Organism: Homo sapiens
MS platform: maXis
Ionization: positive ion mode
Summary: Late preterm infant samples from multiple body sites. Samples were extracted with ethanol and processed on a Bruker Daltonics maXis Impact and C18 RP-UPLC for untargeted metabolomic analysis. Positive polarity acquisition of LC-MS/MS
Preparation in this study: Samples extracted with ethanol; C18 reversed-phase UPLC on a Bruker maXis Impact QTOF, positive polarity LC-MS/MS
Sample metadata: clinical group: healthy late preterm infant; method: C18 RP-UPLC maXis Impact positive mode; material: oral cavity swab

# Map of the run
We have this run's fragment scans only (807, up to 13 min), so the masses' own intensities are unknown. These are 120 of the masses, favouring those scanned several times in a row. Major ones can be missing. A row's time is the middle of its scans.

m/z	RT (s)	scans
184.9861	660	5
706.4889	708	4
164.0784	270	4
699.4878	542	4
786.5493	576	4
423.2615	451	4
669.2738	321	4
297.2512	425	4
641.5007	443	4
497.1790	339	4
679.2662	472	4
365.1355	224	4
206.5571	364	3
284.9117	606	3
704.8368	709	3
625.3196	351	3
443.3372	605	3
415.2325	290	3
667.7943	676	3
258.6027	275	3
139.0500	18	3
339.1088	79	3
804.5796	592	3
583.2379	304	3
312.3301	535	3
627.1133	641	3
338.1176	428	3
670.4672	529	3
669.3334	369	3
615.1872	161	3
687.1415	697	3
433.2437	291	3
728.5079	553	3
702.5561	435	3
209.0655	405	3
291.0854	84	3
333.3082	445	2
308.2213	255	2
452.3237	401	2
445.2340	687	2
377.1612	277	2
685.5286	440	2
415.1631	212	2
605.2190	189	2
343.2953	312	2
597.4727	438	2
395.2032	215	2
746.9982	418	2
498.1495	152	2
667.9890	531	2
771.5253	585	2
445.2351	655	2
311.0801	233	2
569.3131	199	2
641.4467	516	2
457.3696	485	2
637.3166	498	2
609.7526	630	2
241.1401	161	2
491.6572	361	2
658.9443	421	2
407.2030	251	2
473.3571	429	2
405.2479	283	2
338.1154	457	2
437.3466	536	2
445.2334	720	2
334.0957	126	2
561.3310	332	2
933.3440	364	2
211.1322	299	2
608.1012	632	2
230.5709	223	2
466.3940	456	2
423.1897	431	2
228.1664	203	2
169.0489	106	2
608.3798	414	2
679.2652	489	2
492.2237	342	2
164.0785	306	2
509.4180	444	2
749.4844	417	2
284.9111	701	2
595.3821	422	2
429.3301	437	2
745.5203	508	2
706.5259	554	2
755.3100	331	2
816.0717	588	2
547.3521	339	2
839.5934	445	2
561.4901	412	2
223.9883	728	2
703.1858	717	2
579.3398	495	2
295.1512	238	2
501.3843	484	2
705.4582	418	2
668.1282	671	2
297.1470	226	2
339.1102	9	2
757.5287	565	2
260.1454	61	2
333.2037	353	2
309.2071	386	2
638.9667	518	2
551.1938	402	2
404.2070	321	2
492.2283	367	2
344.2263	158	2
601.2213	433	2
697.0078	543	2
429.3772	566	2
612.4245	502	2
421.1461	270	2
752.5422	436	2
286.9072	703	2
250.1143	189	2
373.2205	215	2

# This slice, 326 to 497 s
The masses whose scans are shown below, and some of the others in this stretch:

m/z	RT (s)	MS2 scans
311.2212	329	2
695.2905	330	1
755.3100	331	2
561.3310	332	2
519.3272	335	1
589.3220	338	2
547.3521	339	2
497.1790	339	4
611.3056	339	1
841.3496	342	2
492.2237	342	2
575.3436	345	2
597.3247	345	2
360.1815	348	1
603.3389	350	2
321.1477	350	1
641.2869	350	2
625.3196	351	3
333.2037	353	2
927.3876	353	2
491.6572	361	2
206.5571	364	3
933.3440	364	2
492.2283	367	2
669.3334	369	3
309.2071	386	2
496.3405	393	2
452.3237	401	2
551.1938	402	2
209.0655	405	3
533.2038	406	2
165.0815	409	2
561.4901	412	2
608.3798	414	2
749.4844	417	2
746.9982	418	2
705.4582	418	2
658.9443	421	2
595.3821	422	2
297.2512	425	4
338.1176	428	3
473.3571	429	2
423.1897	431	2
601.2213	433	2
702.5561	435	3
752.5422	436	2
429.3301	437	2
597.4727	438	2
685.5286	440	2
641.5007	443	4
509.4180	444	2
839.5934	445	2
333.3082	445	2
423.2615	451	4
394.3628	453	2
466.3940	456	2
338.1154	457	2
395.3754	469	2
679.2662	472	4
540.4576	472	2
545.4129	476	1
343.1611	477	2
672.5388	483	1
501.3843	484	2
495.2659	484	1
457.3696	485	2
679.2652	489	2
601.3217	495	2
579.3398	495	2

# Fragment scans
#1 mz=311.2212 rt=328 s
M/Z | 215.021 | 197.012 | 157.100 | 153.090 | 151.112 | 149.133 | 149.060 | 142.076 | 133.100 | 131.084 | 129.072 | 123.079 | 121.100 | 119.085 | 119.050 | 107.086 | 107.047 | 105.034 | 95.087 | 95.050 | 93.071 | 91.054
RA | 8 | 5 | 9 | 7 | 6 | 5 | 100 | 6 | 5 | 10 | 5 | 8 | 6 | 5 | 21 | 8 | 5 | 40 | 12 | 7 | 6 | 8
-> Ion C18H31O4+, likely [M+H]+ of C18H30O4; structure open. This scan alone may not settle the call.
Fragment ions: 157.100 C12H13+; 153.090 C9H13O2+; 151.112 C10H15O+; 149.133 C11H17+; 149.060 C9H9O2+; 133.100 C10H13+; 131.084 C10H11+; 123.079 C8H11O+; 121.100 C9H13+; 119.085 C9H11+; 119.050 C8H7O+; 107.086 C8H11+; 107.047 C7H7O+; 105.034 C7H5O+; 95.087 C7H11+; 95.050 C6H7O+; 93.071 C7H9+; 91.054 C7H7+
Candidates for C18H30O4 [M+H]+, with the chance of each: Sterebin A, CC(=O)C=CC1C(C)(O)C(O)C(O)C2C(C)(C)CCCC21C 24%; something else 76%

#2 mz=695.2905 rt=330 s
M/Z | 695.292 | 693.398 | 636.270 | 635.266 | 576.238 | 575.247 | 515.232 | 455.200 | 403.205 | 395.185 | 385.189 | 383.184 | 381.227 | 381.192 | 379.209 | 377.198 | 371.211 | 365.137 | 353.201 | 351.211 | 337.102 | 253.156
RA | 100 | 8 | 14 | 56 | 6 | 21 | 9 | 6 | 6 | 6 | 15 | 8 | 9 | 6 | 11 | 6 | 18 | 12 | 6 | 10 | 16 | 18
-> Best ion formula, uncertain: C32H48NaO15+.
Fragment ions: 695.292 C32H48NaO15+ precursor; 635.266 C30H44NaO13+; 455.200 C24H32NaO7+; 403.205 C21H32NaO6+; 385.189 C19H29O8+; 377.198 C21H29O6+

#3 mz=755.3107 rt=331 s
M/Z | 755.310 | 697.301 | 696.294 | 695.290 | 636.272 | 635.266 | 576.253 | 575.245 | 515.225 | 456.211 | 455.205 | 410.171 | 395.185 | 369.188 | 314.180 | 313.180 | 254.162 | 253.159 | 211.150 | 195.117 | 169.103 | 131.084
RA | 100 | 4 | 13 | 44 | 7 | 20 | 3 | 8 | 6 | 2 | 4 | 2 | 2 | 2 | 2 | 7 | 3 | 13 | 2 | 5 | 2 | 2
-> Best ion formula, uncertain: C34H52NaO17+.
Fragment ions: 755.310 C34H52NaO17+ precursor; 575.245 C28H40NaO11+; 211.150 C16H19+; 195.117 C15H15+

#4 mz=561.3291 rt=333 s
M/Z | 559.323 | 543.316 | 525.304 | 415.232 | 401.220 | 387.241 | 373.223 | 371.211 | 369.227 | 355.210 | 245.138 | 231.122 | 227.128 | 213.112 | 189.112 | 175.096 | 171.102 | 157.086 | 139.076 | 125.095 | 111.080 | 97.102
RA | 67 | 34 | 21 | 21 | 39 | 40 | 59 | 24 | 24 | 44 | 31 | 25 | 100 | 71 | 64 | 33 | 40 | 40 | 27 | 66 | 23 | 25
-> Neutral losses: H2O to 543.316, 2 H2O to 525.304. By mass alone: 97.102 C7H13+. No formula scored well. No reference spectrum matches.

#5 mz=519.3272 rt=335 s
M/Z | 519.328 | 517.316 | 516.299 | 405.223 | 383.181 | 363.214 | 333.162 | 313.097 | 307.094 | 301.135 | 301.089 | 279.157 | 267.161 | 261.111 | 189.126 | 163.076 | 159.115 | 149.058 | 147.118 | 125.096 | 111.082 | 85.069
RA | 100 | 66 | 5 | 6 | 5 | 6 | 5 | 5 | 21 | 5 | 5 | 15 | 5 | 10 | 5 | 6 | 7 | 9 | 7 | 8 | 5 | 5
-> Best ion formula, uncertain: C27H49O7S+. The selected precursor is its M+2 isotope peak.

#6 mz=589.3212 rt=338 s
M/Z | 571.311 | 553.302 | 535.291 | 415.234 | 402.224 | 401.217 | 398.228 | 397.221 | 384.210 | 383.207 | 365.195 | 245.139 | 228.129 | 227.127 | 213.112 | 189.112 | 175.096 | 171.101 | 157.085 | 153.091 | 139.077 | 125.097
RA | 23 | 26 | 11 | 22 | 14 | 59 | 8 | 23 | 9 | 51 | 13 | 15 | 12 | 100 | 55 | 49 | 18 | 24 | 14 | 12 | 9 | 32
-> Best ion formula, uncertain: C29H49O12+.
Fragment ions: 571.311 C29H47O11+; 553.302 C29H45O10+; 535.291 C29H43O9+; 415.234 C21H35O8+; 401.217 C20H33O8+; 397.221 C21H33O7+; 383.207 C20H31O7+; 365.195 C20H29O6+; 245.139 C12H21O5+; 227.127 C12H19O4+; 213.112 C11H17O4+; 189.112 C9H17O4+; 175.096 C8H15O4+; 171.101 C9H15O3+; 157.085 C8H13O3+; 153.091 C9H13O2+; 125.097 C8H13O+

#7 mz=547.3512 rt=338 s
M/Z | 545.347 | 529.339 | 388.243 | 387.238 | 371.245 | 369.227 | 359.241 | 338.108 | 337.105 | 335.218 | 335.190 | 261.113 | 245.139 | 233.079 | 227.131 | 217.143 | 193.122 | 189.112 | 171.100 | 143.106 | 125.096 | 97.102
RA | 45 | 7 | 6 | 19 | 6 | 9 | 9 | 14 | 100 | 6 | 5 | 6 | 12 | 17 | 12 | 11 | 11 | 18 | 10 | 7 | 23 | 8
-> Best ion formula, uncertain: C28H51O10+. This scan alone may not settle the call.

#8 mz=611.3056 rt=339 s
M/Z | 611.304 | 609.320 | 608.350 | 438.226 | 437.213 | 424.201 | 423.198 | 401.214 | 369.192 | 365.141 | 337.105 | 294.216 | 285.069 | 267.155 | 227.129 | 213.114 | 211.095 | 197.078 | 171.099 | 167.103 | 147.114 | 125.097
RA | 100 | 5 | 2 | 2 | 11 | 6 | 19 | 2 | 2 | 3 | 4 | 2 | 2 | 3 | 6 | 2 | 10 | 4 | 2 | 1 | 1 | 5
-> Best ion formula, uncertain: C29H48NaO12+.
Fragment ions: 611.304 C29H48NaO12+ precursor; 227.129 C12H19O4+; 213.114 C11H17O4+; 197.078 C8H14NaO4+; 171.099 C7H16NaO3+; 167.103 C8H16NaO2+; 125.097 C8H13O+

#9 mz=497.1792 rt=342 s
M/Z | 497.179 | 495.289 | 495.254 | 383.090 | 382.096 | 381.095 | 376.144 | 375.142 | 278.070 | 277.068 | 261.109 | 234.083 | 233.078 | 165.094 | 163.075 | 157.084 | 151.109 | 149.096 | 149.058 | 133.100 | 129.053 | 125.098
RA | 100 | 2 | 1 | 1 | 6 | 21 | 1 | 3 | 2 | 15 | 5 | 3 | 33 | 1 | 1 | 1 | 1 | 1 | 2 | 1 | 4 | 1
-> Ion C25H30NaO9+, likely [M+Na]+ of C25H30O9; structure open.
Fragment ions: 497.179 C25H30NaO9+ precursor; 381.095 C19H18NaO7+; 163.075 C10H11O2+; 149.096 C10H13O+

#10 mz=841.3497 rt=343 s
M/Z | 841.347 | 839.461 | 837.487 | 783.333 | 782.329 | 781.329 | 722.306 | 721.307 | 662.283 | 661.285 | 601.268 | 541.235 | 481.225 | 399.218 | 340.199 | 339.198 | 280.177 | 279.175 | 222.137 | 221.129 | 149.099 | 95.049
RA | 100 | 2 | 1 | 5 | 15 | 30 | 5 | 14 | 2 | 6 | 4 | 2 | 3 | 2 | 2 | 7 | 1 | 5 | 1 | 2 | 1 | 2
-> Neutral losses: C2H4O2 to 781.329, C6H12O6 to 661.285. No formula scored well. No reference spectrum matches.

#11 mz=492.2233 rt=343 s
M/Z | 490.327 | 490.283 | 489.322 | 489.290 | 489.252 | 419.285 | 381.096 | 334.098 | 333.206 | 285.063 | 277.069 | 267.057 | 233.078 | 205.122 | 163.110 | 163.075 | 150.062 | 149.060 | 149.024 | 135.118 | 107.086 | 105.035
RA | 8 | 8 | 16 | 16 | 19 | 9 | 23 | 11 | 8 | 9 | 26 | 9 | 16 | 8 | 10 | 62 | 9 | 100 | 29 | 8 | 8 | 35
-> Appears at about the same time as scan 9, and the two masses fit one molecule, C25H30O9, as [M+Na]+ there and [M+NH4]+ here. The ion is then C25H34NO9+.
Fragment ions: 333.206 C20H29O4+; 277.069 C14H13O6+; 233.078 C13H13O4+; 205.122 C13H17O2+; 163.110 C11H15O+; 163.075 C10H11O2+; 149.060 C9H9O2+; 149.024 C8H5O3+; 135.118 C10H15+; 107.086 C8H11+; 105.035 C7H5O+

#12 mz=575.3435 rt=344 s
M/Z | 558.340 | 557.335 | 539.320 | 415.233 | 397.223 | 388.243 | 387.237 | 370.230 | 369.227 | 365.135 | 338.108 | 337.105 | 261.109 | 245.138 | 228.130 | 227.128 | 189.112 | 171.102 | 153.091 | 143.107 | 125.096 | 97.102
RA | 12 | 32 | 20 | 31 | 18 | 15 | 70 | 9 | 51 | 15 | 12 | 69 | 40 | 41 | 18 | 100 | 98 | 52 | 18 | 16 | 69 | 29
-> Best ion formula, uncertain: C29H51O11+.
Fragment ions: 557.335 C29H49O10+; 539.320 C29H47O9+; 415.233 C21H35O8+; 397.223 C21H33O7+; 387.237 C20H35O7+; 369.227 C20H33O6+; 261.109 C15H17O4+; 245.138 C12H21O5+; 227.128 C12H19O4+; 189.112 C9H17O4+; 171.102 C9H15O3+; 153.091 C9H13O2+; 143.107 C8H15O2+; 125.096 C8H13O+; 97.102 C7H13+

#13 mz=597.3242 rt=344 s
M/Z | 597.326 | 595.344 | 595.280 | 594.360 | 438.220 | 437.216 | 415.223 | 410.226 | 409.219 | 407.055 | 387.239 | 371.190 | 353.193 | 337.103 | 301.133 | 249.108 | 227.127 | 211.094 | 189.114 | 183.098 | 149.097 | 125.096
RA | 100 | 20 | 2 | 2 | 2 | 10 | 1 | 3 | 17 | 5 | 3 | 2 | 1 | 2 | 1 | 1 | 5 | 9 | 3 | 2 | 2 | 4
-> The ion is C29H50NaO11+. Likely class: Glycerolipids.
Fragment ions: 597.326 C29H50NaO11+ precursor; 437.216 C21H34NaO8+; 371.190 C15H31O10+; 249.108 C12H18NaO4+; 183.098 C8H16NaO3+; 149.097 C10H13O+; 125.096 C8H13O+

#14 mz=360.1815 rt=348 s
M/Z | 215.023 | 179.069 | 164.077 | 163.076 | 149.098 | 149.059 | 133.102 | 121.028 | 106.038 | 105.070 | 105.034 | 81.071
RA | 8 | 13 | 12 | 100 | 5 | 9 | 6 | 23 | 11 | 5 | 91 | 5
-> Tentatively Di(propylene glycol) dibenzoate, CC(COCC(C)OC(=O)c1ccccc1)OC(=O)c1ccccc1 (C20H22O5, [M+NH4]+).
Fragment ions: 179.069 C10H11O3+; 163.076 C10H11O2+; 149.059 C9H9O2+; 133.102 C10H13+; 121.028 C7H5O2+; 105.070 C8H9+; 105.034 C7H5O+; 81.071 C6H9+
Candidates for C20H22O5 [M+NH4]+, with the chance of each: Di(propylene glycol) dibenzoate, CC(COCC(C)OC(=O)c1ccccc1)OC(=O)c1ccccc1 61%; 2-(2-benzoyloxypropoxy)propyl benzoate, CC(COC(=O)c1ccccc1)OCC(C)OC(=O)c1ccccc1 14%; 2-(1-benzoyloxypropan-2-yloxy)propyl benzoate, CC(COC(=O)c1ccccc1)OC(C)COC(=O)c1ccccc1 6%; 3-(3-benzoyloxypropoxy)propyl benzoate, O=C(OCCCOCCCOC(=O)c1ccccc1)c1ccccc1 4%; something else 15%

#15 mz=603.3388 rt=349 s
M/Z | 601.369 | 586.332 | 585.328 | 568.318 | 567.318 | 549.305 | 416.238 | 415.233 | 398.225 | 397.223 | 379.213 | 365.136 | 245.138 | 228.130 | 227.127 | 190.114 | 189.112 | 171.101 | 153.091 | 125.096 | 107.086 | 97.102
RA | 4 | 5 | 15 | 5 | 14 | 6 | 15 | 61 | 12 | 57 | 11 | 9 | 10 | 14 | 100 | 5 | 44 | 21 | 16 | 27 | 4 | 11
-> Best ion formula, uncertain: C30H51O12+.
Fragment ions: 585.328 C30H49O11+; 567.318 C30H47O10+; 549.305 C30H45O9+; 415.233 C21H35O8+; 397.223 C21H33O7+; 379.213 C21H31O6+; 245.138 C12H21O5+; 227.127 C12H19O4+; 189.112 C9H17O4+; 171.101 C9H15O3+; 153.091 C9H13O2+; 125.096 C8H13O+; 107.086 C8H11+; 97.102 C7H13+

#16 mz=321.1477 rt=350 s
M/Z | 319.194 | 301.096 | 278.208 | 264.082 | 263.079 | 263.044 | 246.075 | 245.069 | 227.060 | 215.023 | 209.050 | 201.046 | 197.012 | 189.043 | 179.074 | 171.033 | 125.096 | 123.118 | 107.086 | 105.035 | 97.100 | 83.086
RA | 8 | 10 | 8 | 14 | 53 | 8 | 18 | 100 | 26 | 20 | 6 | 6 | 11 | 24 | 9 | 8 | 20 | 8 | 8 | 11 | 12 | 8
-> By mass alone: 123.118 C9H15+, 97.100 C7H13+, 83.086 C6H11+. No formula scored well. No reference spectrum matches.

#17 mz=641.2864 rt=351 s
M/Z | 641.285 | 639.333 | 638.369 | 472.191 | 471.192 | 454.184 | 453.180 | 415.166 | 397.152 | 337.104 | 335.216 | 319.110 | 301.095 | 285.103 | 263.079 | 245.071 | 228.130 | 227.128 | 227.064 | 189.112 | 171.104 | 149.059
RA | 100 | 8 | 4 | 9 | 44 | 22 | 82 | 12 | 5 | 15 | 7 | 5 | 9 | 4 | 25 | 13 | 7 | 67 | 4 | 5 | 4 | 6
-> Candidate ion formulas, none certain: C37H41N2O8+, score 0.18. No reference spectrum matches.

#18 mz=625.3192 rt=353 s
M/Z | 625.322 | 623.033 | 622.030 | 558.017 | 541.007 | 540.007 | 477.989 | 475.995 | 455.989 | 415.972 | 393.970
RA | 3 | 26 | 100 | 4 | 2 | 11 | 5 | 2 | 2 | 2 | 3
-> Best ion formula, uncertain: C30H50NaO12+. This scan alone may not settle the call. Some main peaks are unassigned, so the spectrum may be mixed.

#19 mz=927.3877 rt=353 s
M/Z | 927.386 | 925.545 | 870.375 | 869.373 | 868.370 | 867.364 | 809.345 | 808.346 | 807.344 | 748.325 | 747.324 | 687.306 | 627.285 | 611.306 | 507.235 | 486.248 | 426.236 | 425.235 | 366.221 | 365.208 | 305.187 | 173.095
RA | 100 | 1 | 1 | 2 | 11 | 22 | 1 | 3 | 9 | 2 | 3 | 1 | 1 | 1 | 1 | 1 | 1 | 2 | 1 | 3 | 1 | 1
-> Neutral losses: C2H4O2 to 867.364, C6H12O6 to 747.324. No formula scored well. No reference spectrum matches.

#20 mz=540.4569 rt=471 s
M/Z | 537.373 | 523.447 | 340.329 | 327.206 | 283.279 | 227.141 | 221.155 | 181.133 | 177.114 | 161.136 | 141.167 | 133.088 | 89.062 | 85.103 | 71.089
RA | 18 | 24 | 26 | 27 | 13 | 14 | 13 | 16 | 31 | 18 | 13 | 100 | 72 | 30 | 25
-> Best ion formula, uncertain: C32H62NO5+. This scan alone may not settle the call.

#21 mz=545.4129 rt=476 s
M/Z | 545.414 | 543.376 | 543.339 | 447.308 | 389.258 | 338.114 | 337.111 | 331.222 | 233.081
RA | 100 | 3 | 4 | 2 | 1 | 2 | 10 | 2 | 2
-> Best ion formula, uncertain: C32H58NaO5+. This ion alone may not settle the call.

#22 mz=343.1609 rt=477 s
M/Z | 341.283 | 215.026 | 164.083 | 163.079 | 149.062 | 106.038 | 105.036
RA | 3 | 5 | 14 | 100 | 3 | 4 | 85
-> Candidate ion formulas, none certain: C18H23N4OS+, score 0.09. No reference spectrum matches.

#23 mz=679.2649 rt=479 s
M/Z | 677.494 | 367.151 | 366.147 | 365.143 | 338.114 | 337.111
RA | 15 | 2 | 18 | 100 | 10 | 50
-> Candidate ion formulas, none certain: C33H43O15+, score 0.09. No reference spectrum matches.

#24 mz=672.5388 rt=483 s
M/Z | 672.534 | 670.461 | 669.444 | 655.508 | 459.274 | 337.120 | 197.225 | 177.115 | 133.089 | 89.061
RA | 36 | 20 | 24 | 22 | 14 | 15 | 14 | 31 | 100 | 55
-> Best ion formula, uncertain: C38H74NO8+. This scan alone may not settle the call.
Fragment ions: 672.534 C38H74NO8+ precursor; 655.508 C38H71O8+; 197.225 C14H29+

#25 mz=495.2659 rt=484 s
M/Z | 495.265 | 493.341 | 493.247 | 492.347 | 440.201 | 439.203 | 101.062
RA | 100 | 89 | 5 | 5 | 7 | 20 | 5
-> Best ion formula, uncertain: C30H40O4P+. This scan alone may not settle the call.

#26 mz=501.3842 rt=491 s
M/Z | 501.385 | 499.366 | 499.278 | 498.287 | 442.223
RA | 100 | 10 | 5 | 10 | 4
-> Best ion formula, uncertain: C32H51O4+. The selected precursor is its M+2 isotope peak.

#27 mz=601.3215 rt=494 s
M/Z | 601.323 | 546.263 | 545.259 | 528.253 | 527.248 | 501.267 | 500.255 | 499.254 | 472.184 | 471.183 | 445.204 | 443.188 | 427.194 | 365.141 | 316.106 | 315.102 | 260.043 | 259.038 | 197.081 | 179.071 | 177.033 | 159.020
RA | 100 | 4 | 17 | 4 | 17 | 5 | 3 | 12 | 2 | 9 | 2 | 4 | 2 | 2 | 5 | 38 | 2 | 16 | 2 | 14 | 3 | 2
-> Neutral losses: C4H8 to 545.259. Candidate ion formulas, none certain: C30H49O12+, score 0.32. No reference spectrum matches.

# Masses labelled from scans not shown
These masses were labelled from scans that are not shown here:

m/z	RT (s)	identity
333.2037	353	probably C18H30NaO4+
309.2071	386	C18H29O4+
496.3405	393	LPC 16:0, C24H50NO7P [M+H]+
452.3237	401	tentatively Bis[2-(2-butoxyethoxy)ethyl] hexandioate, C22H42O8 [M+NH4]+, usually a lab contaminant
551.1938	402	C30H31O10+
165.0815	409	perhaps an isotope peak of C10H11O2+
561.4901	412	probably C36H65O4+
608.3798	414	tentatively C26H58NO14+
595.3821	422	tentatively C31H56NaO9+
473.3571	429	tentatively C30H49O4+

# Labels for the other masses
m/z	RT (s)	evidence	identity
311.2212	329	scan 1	probably C18H30O4 [M+H]+
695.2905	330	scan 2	tentatively C32H48NaO15+
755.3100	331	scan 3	tentatively C34H52NaO17+
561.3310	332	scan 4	no label
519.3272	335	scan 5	perhaps an isotope peak of C27H49O7S+
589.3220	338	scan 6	tentatively C29H49O12+
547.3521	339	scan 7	tentatively C28H51O10+
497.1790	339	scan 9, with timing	probably [M+Na]+ of the molecule that gives 492.2237 (C25H30O9)
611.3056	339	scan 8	tentatively C29H48NaO12+
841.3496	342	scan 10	no label
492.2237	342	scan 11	probably C25H30O9 [M+NH4]+
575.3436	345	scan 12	tentatively C29H51O11+
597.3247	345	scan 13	C29H50NaO11+
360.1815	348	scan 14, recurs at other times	tentatively Di(propylene glycol) dibenzoate, C20H22O5 [M+NH4]+, usually a lab contaminant (perhaps background, or a peak's tail)
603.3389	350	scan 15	tentatively C30H51O12+
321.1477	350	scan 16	no label
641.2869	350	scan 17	no label
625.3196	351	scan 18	tentatively C30H50NaO12+ (the spectrum may be mixed)
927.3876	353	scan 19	no label
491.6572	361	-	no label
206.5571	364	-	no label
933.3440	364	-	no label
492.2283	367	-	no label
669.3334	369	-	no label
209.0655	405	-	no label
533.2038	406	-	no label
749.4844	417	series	likely an ethoxylated polymer, one of a series with steps of C2H4O
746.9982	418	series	likely an ethoxylated polymer, one of a series with steps of C2H4O
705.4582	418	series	likely an ethoxylated polymer, one of a series with steps of C2H4O
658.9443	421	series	likely an ethoxylated polymer, one of a series with steps of C2H4O
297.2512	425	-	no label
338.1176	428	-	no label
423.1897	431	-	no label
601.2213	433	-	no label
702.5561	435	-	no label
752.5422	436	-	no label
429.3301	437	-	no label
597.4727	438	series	likely an ethoxylated polymer, one of a series with steps of C2H4O
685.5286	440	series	likely an ethoxylated polymer, one of a series with steps of C2H4O
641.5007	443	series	likely an ethoxylated polymer, one of a series with steps of C2H4O
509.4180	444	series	likely an ethoxylated polymer, one of a series with steps of C2H4O
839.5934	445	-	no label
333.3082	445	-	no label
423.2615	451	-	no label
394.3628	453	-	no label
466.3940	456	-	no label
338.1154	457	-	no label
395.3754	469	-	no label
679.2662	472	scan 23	no label
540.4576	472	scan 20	tentatively C32H62NO5+
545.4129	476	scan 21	tentatively C32H58NaO5+
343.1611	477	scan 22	no label
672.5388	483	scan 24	tentatively C38H74NO8+
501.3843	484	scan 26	perhaps an isotope peak of C32H51O4+
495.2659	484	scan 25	tentatively C30H40O4P+
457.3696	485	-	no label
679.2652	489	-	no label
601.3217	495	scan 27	no label
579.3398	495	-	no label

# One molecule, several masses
- At 342 s, 2 masses probably come from one molecule, C25H30O9: 492.2237 [M+NH4]+ and 497.1790 [M+Na]+.